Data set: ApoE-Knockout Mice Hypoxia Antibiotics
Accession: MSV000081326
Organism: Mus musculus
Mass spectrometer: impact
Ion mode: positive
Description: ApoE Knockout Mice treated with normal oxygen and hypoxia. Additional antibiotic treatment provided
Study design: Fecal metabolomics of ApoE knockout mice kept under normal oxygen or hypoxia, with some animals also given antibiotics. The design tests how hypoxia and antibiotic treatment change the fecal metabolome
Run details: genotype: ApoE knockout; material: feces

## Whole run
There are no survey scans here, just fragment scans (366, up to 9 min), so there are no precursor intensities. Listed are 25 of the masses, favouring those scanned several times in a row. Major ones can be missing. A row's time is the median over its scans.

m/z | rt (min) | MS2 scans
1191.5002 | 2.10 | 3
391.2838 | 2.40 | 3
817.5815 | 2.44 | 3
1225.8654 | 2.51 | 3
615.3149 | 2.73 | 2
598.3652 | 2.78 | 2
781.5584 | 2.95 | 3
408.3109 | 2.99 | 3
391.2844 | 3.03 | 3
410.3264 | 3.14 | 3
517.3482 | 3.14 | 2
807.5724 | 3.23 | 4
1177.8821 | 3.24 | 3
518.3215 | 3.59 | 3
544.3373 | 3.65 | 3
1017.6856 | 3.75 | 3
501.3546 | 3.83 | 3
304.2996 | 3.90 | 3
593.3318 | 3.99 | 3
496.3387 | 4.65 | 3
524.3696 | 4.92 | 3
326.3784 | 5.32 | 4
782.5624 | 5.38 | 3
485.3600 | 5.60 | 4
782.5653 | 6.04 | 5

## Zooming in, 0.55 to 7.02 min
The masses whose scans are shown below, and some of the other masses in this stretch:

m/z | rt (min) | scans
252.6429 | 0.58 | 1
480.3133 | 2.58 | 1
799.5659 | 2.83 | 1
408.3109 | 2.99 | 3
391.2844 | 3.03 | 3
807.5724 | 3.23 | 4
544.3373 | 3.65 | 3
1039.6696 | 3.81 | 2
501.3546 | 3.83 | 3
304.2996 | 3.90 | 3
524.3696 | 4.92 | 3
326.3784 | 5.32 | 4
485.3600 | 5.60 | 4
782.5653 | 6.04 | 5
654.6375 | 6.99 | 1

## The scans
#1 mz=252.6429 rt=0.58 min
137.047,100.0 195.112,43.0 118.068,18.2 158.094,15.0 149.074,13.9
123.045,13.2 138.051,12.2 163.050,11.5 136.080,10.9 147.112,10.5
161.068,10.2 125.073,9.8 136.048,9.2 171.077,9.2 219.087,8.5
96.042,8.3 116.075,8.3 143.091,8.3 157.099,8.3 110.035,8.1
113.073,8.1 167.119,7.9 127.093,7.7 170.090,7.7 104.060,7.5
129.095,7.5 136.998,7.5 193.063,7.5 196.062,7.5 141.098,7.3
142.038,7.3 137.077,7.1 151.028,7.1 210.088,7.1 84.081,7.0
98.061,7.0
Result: Not annotated.

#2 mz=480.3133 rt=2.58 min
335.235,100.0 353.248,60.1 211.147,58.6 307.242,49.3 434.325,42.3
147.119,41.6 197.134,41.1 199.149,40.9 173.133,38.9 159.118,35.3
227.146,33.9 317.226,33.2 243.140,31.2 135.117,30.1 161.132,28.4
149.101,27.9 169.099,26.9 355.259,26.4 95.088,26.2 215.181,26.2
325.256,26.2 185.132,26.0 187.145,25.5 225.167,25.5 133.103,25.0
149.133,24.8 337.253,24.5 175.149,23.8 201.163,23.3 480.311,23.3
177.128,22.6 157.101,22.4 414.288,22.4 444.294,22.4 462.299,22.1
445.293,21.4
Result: Tentative composition C27H46NO4S+. This scan alone may not settle the call.
Peak formulas, by exact mass:
m/z 133.103 C10H13+
m/z 135.117 C10H15+
m/z 147.119 C8H19S+
m/z 149.101 C7H17OS+
m/z 149.133 C11H17+
m/z 157.101 C12H13+
m/z 159.118 C12H15+
m/z 161.132 C12H17+
m/z 173.133 C13H17+
m/z 175.149 C13H19+
m/z 177.128 C12H17O+
m/z 185.132 C14H17+
m/z 197.134 C15H17+
m/z 199.149 C15H19+
m/z 201.163 C15H21+
m/z 211.147 C16H19+
m/z 215.181 C16H23+
m/z 317.226 C24H29+
m/z 335.235 C24H31O+
m/z 337.253 C24H33O+
m/z 353.248 C24H33O2+
m/z 434.325 C26H44NO4+ (CH2S lost)
m/z 444.294 C27H42NO2S+ (2 H2O lost)
m/z 480.311 precursor

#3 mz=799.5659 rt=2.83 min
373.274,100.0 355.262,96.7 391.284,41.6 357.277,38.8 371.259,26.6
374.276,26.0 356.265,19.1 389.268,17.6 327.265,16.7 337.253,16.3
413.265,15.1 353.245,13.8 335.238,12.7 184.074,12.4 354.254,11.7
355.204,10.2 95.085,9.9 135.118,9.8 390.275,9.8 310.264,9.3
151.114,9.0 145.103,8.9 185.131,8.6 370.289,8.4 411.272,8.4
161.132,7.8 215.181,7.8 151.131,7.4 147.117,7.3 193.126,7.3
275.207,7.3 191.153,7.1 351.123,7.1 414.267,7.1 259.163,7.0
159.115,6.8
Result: Tentative composition C48H79O9+. This ion alone may not settle the call.
Peak formulas, by exact mass:
m/z 95.085 C7H11+
m/z 135.118 C10H15+
m/z 145.103 C11H13+
m/z 147.117 C11H15+
m/z 161.132 C12H17+
m/z 185.131 C14H17+
m/z 215.181 C16H23+
m/z 335.238 C24H31O+
m/z 337.253 C24H33O+
m/z 351.123 C21H19O5+
m/z 355.204 C26H27O+
m/z 355.262 C24H35O2+
m/z 357.277 C24H37O2+
m/z 371.259 C24H35O3+
m/z 373.274 C24H37O3+
m/z 389.268 C24H37O4+
m/z 391.284 C24H39O4+

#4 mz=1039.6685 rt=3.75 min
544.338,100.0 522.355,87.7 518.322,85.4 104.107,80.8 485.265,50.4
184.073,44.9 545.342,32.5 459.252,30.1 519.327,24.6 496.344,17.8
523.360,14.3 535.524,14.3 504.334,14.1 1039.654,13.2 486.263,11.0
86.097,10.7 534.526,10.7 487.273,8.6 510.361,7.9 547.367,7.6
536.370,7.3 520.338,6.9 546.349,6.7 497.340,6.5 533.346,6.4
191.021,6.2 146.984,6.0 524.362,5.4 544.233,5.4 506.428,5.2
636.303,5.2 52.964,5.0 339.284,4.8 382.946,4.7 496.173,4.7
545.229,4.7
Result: Tentative composition C52H101N2O14P2+. This ion alone may not settle the call.
Peak formulas, by exact mass:
m/z 86.097 C5H12N+
m/z 104.107 C5H14NO+
m/z 146.984 C4H4O4P+
m/z 184.073 C5H15NO4P+

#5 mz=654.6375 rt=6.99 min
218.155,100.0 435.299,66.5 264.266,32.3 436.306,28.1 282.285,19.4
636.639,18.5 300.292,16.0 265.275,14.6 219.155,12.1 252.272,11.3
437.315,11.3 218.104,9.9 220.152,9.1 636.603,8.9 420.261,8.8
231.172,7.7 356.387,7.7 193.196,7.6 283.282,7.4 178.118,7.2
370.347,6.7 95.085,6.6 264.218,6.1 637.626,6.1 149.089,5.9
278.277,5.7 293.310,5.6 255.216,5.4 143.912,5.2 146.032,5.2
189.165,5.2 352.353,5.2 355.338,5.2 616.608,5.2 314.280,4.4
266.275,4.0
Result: Tentative composition C41H84NO4+.

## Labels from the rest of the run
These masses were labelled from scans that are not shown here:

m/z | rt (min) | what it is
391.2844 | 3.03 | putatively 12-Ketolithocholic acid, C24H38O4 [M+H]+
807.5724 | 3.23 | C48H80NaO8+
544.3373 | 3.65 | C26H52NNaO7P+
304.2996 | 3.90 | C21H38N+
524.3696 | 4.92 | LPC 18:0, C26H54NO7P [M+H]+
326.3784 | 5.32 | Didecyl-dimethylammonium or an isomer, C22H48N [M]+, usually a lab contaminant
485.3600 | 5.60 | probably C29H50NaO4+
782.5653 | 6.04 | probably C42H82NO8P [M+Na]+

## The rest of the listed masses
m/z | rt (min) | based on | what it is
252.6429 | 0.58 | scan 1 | unassigned
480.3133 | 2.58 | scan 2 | tentatively C27H46NO4S+
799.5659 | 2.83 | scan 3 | tentatively C48H79O9+
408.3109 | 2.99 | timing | probably [M+NH4]+ of the molecule that gives 391.2844 (putatively 12-Ketolithocholic acid)
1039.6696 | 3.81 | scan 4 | tentatively C52H101N2O14P2+
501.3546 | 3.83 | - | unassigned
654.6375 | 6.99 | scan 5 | tentatively C41H84NO4+

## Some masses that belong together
- At 3.03 min, 2 masses probably come from one molecule, putatively 12-Ketolithocholic acid (C24H38O4): 391.2844 [M+H]+ and 408.3109 [M+NH4]+.